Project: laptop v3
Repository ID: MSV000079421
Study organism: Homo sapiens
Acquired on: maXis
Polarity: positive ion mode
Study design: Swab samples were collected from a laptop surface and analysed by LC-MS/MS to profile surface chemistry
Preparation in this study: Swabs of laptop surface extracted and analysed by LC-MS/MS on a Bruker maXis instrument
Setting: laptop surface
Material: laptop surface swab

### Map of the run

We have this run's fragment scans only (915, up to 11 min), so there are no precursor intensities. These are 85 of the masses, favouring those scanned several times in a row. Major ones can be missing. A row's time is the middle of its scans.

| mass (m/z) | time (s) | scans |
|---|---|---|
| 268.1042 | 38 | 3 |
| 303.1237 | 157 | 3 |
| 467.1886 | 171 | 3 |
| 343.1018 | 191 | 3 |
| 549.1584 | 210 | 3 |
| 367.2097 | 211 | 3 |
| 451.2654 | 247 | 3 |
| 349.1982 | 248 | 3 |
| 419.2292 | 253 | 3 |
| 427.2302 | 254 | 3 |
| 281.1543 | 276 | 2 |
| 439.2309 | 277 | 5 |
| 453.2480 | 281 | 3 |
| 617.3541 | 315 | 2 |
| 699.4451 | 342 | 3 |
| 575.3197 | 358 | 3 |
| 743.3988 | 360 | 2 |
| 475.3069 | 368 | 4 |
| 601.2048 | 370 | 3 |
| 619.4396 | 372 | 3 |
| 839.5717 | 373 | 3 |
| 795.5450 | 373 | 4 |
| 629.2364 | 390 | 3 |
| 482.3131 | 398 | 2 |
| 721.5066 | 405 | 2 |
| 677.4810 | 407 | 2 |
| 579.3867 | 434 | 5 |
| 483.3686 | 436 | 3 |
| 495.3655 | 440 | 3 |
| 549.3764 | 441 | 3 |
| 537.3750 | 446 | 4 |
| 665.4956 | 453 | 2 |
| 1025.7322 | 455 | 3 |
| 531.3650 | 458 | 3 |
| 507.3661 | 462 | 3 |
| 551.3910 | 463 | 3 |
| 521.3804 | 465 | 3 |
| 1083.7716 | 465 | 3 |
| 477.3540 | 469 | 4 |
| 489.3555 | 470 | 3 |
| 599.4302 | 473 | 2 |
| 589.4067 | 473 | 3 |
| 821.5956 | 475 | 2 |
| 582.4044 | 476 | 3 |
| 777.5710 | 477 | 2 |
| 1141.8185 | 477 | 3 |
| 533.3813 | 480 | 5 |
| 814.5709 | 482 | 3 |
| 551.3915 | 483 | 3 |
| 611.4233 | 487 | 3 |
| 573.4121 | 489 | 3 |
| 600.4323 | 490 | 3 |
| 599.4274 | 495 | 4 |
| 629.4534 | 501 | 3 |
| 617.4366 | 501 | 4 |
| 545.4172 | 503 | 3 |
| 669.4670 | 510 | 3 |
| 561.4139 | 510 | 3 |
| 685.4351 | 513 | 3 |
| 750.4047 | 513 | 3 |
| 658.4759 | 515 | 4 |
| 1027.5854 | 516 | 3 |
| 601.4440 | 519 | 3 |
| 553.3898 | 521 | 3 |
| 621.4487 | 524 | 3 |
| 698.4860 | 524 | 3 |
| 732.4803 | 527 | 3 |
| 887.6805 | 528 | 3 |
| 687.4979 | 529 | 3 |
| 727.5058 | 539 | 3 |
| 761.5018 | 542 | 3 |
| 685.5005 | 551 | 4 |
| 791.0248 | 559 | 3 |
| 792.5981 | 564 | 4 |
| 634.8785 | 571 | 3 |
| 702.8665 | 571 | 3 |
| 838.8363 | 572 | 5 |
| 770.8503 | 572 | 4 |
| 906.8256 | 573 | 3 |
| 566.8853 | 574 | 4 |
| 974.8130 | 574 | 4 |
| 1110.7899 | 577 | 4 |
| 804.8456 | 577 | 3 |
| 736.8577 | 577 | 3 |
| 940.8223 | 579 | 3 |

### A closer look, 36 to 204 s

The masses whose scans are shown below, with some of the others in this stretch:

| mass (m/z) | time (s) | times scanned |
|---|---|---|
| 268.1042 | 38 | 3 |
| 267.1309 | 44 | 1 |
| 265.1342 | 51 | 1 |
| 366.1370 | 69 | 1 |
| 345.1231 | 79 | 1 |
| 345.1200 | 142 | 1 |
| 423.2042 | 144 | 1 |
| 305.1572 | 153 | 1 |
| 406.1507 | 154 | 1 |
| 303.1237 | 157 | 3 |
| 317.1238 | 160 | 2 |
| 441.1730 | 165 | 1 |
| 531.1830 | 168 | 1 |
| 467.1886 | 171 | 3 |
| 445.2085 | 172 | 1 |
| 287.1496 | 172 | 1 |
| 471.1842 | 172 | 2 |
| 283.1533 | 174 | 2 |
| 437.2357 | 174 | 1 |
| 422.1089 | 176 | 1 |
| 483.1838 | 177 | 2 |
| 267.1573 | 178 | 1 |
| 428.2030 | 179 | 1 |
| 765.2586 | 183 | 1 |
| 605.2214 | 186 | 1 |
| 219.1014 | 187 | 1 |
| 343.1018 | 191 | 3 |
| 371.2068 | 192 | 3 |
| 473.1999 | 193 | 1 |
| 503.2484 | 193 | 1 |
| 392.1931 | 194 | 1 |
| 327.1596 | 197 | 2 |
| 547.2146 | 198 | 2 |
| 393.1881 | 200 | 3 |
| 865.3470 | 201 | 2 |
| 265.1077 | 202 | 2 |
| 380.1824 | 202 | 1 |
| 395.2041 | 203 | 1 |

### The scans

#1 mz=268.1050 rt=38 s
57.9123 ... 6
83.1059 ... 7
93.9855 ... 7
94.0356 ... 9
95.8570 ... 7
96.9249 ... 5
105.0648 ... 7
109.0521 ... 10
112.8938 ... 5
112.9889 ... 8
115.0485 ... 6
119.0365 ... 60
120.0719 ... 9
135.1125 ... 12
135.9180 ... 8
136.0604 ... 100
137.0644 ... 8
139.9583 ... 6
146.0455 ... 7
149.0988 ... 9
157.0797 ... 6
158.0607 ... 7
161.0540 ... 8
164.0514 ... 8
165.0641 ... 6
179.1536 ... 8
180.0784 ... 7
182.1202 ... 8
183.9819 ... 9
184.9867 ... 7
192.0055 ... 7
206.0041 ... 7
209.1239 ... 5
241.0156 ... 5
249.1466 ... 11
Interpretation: C10H14N5O4+; most likely C10H13N5O4 as [M+H]+. No structure assigned. Likely class: Purine nucleosides.
Assigned peaks: 136.0604 C4H10NO4+ | 119.0365 C7H5NO+•
Structure candidates for C10H13N5O4 [M+H]+, most likely first: Adenosine, Nc1ncnc2c1ncn2C1OC(CO)C(O)C1O, p=11% | 2-(hydroxymethyl)-5-(2-imino-1H-purin-9-yl)oxolane-3,4-diol, N=c1nc2c(c[nH]1)ncn2C1OC(CO)C(O)C1O, p=8% | none of these, p=81%

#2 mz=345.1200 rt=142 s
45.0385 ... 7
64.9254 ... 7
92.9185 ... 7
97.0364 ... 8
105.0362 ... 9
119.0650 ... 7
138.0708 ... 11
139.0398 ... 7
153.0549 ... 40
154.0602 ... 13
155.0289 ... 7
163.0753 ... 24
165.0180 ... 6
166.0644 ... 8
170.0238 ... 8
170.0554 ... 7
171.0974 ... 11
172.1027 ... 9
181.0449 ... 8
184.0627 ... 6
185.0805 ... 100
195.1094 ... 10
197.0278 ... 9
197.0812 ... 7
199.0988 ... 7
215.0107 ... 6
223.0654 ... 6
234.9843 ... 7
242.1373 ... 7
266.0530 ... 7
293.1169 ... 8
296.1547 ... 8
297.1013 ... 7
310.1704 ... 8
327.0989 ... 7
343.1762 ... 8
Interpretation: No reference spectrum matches. Formula: undetermined. Small ions: 170.0554 C6H8N3O3+, 153.0549 C8H9O3+, 139.0398 C7H7O3+.

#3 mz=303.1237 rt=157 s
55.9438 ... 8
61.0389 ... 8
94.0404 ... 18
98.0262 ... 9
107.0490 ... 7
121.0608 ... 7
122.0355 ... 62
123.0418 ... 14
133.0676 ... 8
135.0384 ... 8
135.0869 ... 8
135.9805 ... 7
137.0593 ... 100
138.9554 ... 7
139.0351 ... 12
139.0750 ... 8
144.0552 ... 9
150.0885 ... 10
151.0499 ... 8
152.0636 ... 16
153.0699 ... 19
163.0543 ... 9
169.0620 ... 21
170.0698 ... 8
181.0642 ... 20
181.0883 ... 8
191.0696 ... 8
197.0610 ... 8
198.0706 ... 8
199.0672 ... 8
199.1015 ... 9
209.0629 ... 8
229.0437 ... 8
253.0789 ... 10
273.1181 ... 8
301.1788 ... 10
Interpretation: Ion formula probably C17H19O5+.
Assigned peaks: 191.0696 C11H11O3+ | 181.0642 C13H9O+ | 163.0543 C13H7+ | 153.0699 C12H9+ | 139.0750 C8H11O2+ | 137.0593 C8H9O2+ | 122.0355 C7H6O2+• | 107.0490 C7H7O+ | 94.0404 C6H6O+•

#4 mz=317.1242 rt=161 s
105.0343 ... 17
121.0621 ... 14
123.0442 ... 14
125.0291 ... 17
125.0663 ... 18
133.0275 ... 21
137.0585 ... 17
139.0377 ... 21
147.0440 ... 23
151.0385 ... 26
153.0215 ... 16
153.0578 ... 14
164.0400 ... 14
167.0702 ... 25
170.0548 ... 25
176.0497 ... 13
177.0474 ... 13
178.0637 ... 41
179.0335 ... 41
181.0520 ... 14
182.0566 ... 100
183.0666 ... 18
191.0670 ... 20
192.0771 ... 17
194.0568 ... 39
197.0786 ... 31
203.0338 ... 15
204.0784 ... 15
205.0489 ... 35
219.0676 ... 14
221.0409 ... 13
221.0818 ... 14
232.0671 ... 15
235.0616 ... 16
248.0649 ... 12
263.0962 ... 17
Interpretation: Ion formula probably C14H21O8+. This scan alone may not settle the call.

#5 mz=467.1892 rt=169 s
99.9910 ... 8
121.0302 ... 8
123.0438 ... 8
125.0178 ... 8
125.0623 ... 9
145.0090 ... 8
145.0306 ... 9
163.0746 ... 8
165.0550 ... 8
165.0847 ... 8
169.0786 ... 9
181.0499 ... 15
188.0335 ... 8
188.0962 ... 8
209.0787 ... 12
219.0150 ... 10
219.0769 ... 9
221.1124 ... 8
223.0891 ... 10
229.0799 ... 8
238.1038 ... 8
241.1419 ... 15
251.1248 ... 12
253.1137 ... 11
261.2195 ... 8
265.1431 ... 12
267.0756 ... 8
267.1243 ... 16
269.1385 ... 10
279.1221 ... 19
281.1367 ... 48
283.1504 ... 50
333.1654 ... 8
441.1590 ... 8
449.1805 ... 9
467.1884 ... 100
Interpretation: Tentatively dihydrophaseic acid 4-O-glucoside, CC(C=CC1(O)C2(C)COC1(C)CC(OC1OC(CO)C(O)C(O)C1O)C2)=CC(=O)O or a related isomer (C21H32O10, [M+Na]+). This ion alone may not settle the call.
Assigned peaks: 467.1884 C21H32NaO10+ precursor | 449.1805 C21H30NaO9+ (loss of H2O) | 333.1654 C17H26NaO5+ | 283.1504 C13H24NaO5+ | 279.1221 C15H19O5+ | 269.1385 C14H21O5+ | 267.1243 C14H19O5+ | 265.1431 C15H21O4+ | 251.1248 C12H20NaO4+ | 209.0787 C9H14NaO4+ | 181.0499 C9H9O4+ | 165.0550 C9H9O3+ | 163.0746 C10H11O2+ | 123.0438 C7H7O2+

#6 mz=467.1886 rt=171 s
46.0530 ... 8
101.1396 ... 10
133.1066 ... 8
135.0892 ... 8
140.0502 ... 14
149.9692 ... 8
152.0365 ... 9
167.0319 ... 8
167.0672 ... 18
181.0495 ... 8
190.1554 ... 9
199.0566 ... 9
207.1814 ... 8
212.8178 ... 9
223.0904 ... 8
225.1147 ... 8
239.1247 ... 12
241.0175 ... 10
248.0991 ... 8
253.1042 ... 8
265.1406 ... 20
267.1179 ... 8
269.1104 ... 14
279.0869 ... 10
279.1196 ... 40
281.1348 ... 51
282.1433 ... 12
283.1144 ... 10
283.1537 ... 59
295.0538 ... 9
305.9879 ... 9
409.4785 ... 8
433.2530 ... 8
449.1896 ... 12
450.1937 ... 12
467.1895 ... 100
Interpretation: Tentatively dihydrophaseic acid 4-O-glucoside, CC(C=CC1(O)C2(C)COC1(C)CC(OC1OC(CO)C(O)C(O)C1O)C2)=CC(=O)O or a related isomer (C21H32O10, [M+Na]+). This ion alone may not settle the call.
Assigned peaks: 467.1895 C21H32NaO10+ precursor | 283.1537 C15H23O5+ | 283.1144 C12H20NaO6+ | 281.1348 C13H22NaO5+ | 279.1196 C13H20NaO5+ | 279.0869 C14H15O6+ | 265.1406 C13H22NaO4+ | 253.1042 C11H18NaO5+ | 239.1247 C11H20NaO4+ | 199.0566 C7H12NaO5+ | 181.0495 C9H9O4+ | 167.0672 C7H12NaO3+ | 167.0319 C6H8NaO4+

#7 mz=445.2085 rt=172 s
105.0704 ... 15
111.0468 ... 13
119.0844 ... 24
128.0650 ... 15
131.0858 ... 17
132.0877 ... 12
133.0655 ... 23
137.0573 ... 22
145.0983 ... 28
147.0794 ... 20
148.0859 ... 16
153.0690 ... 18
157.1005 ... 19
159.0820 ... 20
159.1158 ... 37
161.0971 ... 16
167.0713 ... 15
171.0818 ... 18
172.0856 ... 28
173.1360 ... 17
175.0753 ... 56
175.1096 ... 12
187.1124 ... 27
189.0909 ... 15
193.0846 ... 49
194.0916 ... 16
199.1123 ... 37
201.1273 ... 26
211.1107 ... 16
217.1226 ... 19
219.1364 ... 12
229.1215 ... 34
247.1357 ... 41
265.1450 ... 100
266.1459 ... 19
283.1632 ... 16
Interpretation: Comes out with scan 5, and the two masses fit one molecule, C21H32O10, as [M+Na]+ there and [M+H]+ here. Going by this scan only: Level 3: C21H32O10 | [M+H]+ | CC(C=CC1(O)C2(C)COC1(C)CC(OC1OC(CO)C(O)C(O)C1O)C2)=CC(=O)O or isomer.
Assigned peaks: 265.1450 C15H21O4+ | 229.1215 C15H17O2+ | 217.1226 C14H17O2+ | 211.1107 C15H15O+ | 201.1273 C14H17O+ | 199.1123 C14H15O+ | 193.0846 C11H13O3+ | 189.0909 C12H13O2+ | 187.1124 C13H15O+ | 175.0753 C11H11O2+ | 161.0971 C11H13O+ | 159.1158 C12H15+ | 157.1005 C12H13+ | 147.0794 C10H11O+ | 133.0655 C9H9O+ | 131.0858 C10H11+ | 105.0704 C8H9+

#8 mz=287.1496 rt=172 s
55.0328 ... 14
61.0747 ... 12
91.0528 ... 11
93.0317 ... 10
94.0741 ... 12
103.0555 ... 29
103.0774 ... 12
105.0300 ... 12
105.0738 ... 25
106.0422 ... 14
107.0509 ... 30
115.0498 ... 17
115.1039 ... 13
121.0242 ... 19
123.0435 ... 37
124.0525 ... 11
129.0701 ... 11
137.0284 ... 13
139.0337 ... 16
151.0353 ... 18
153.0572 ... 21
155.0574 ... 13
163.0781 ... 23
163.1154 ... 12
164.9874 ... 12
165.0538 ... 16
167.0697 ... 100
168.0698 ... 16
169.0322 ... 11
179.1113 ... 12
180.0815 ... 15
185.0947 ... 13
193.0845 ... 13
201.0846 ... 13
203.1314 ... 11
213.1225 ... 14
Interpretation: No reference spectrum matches. Formula: undetermined. Small ions: 115.0498 C4H7N2O2+.

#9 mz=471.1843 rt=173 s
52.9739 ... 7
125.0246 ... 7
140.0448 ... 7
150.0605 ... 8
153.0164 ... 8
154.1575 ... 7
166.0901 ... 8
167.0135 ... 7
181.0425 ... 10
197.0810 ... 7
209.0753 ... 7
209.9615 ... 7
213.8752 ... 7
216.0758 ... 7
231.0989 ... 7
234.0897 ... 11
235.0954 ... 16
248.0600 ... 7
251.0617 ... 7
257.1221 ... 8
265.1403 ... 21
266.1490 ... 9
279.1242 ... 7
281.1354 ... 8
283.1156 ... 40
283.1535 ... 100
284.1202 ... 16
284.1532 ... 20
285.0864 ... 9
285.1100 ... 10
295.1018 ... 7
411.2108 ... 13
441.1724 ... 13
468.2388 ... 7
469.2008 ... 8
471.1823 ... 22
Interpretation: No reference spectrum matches. Formula: undetermined. Neutral losses: CH2O to 441.1724. Small ions: 140.0448 C5H6N3O2+.

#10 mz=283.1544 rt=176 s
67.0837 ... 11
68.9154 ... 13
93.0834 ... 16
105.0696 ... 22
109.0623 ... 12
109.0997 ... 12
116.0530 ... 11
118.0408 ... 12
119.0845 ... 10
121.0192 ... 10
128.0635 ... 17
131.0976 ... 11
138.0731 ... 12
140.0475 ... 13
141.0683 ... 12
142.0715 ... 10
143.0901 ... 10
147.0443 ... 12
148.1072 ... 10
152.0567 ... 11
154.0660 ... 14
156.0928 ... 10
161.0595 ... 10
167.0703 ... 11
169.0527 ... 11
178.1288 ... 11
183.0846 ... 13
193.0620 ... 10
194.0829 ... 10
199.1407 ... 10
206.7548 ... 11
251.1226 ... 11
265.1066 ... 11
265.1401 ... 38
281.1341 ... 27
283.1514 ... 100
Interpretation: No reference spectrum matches. Formula: undetermined. Small ions: 148.1072 C5H14N3O2+, 105.0696 C8H9+.

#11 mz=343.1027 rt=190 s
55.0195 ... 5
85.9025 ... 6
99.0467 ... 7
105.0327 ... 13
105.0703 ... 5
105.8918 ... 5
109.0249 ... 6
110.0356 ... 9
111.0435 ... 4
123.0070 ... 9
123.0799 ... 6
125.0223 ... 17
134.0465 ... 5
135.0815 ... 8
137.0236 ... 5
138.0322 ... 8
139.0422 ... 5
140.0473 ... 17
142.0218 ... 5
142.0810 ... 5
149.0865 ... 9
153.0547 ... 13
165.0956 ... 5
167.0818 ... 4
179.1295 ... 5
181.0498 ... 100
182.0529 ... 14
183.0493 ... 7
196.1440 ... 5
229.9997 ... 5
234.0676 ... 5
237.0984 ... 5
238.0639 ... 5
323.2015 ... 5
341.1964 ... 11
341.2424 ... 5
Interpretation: Ion formula probably C15H19O9+.
Assigned peaks: 183.0493 C5H11O7+ | 181.0498 C9H9O4+ | 153.0547 C8H9O3+ | 140.0473 C7H8O3+• | 137.0236 C7H5O3+ | 125.0223 C6H5O3+ | 123.0799 C8H11O+ | 111.0435 C6H7O2+ | 105.0703 C8H9+ | 105.0327 C7H5O+

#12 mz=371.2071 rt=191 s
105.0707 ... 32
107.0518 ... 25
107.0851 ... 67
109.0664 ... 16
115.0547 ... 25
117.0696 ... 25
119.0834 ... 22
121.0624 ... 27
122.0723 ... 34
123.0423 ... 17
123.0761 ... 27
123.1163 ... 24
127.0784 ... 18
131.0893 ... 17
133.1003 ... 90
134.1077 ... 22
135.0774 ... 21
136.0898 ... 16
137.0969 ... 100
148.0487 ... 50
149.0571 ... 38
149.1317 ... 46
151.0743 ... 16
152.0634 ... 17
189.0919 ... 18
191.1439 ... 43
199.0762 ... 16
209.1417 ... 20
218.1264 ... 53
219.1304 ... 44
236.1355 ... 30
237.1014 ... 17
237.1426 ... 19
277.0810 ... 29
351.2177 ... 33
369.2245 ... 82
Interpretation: Ion formula probably C19H31O7+. Some main peaks are unassigned, so the spectrum may be mixed.

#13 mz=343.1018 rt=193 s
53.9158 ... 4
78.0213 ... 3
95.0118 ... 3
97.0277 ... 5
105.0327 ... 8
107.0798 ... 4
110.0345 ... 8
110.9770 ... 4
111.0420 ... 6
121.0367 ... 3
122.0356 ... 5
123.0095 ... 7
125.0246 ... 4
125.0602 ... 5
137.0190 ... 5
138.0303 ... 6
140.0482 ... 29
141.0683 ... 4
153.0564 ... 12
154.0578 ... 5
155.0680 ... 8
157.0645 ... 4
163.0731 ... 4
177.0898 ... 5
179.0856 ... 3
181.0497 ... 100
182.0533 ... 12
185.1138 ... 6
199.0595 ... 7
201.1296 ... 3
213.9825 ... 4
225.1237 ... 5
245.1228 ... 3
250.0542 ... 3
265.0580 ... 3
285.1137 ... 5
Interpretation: C15H19O9+; most likely C15H18O9 as [M+H]+. No structure assigned.
Assigned peaks: 199.0595 C9H11O5+ | 181.0497 C9H9O4+ | 177.0898 C11H13O2+ | 157.0645 C11H9O+ | 125.0602 C7H9O2+ | 105.0327 C7H5O+ | 97.0277 C5H5O2+

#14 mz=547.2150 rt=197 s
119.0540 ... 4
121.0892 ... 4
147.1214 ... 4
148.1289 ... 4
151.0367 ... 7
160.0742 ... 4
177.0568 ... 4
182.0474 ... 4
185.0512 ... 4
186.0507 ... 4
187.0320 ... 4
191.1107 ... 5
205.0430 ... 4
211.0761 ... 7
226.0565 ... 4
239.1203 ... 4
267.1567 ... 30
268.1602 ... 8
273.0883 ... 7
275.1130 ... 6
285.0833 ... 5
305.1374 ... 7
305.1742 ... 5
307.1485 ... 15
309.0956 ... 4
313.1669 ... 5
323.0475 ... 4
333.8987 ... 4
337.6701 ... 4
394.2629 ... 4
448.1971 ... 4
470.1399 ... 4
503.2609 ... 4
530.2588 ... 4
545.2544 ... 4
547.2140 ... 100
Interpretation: Ion formula probably C26H36NaO11+. This ion alone may not settle the call.

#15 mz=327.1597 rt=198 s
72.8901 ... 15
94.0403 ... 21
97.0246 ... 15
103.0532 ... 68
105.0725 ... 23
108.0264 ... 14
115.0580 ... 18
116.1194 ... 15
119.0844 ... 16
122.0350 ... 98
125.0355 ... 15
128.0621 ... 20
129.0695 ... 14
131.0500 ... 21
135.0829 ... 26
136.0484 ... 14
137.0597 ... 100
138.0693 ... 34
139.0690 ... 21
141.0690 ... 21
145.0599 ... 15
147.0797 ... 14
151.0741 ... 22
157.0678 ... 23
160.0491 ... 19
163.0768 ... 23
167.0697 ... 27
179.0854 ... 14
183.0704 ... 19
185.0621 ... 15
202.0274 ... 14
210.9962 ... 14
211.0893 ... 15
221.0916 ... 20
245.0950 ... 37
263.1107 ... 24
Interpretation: C20H23O4+; most likely C20H22O4 as [M+H]+. No structure assigned.

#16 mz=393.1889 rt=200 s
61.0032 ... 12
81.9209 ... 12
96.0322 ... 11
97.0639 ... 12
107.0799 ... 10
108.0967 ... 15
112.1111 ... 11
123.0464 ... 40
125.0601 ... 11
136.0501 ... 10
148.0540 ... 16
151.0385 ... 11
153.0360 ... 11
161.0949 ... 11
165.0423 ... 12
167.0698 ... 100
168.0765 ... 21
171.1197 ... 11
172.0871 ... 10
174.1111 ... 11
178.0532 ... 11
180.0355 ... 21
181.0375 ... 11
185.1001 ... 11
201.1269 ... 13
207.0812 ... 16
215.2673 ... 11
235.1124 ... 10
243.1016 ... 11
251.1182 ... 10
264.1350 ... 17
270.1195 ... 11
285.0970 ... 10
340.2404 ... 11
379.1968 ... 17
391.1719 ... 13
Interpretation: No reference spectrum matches. Formula: undetermined. Small ions: 125.0601 C7H9O2+, 112.1111 C7H14N+.

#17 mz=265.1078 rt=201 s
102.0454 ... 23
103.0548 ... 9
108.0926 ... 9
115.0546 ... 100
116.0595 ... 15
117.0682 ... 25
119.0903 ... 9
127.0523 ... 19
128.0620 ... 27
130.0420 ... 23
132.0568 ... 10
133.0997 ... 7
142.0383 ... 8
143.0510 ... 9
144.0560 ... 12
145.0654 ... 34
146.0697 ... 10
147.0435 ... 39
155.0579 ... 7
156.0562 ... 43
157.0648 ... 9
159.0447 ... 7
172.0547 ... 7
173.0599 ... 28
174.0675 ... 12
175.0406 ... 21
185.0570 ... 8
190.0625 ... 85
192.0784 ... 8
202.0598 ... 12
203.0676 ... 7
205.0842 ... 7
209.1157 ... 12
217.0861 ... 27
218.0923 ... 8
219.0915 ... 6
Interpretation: C14H17O5+; most likely C14H16O5 as [M+H]+. No structure assigned.
Assigned peaks: 217.0861 C13H13O3+ (loss of CH4O2) | 190.0625 C11H10O3+• | 174.0675 C11H10O2+• | 173.0599 C11H9O2+ (loss of C3H8O3) | 159.0447 C10H7O2+ | 157.0648 C11H9O+ | 156.0562 C11H8O+• | 147.0435 C9H7O2+ | 145.0654 C10H9O+ | 144.0560 C10H8O+• | 132.0568 C9H8O+• | 130.0420 C9H6O+• | 128.0620 C10H8+• | 115.0546 C9H7+ | 103.0548 C8H7+ | 102.0454 C8H6+•
Structure candidates for C14H16O5 [M+H]+, most likely first: COC(=O)C=CC=Cc1cc(OC)c(O)c(OC)c1, p=10% | none of these, p=90%

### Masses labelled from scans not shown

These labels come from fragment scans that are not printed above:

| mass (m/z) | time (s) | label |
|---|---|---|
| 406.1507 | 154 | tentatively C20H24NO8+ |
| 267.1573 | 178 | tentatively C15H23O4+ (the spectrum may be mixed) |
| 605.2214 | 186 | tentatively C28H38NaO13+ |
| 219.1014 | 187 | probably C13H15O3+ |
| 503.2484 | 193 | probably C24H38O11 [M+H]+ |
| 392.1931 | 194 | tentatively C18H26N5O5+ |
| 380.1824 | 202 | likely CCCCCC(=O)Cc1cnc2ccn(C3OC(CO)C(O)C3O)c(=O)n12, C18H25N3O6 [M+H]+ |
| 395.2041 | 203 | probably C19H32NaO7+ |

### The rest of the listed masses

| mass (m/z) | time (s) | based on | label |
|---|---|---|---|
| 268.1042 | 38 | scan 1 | probably C10H13N5O4 [M+H]+ |
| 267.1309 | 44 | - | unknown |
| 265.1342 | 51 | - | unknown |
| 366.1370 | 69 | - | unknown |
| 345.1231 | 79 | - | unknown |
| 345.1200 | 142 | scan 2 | unknown |
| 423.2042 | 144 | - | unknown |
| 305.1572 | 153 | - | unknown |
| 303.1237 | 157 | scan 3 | tentatively C17H19O5+ |
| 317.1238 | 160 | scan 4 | tentatively C14H21O8+ |
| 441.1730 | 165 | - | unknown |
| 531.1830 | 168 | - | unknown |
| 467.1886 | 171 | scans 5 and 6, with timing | tentatively dihydrophaseic acid 4-O-glucoside or an isomer, C21H32O10 [M+Na]+, though it may just be [M+Na]+ of the molecule that gives 445.2085 (C21H32O10) |
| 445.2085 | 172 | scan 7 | tentatively CC(C=CC1(O)C2(C)COC1(C)CC(OC1OC(CO)C(O)C(O)C1O)C2)=CC(=O)O or an isomer, C21H32O10 [M+H]+ |
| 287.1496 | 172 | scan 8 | unknown |
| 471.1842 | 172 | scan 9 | unknown |
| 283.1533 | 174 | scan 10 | unknown |
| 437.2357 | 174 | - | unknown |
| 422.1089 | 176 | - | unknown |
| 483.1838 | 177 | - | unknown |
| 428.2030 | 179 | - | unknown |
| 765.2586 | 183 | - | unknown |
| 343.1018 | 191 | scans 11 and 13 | probably C15H18O9 [M+H]+ |
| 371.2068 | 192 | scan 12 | tentatively C19H31O7+ (the spectrum may be mixed) |
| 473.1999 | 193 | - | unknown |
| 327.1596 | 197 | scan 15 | probably C20H22O4 [M+H]+ |
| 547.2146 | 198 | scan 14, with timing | tentatively C26H36NaO11+, though it may just be [M+2Na-H]+ of the molecule that gives 503.2484 (C24H38O11) |
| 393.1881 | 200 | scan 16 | unknown |
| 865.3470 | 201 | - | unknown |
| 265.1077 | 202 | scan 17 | probably C14H16O5 [M+H]+ |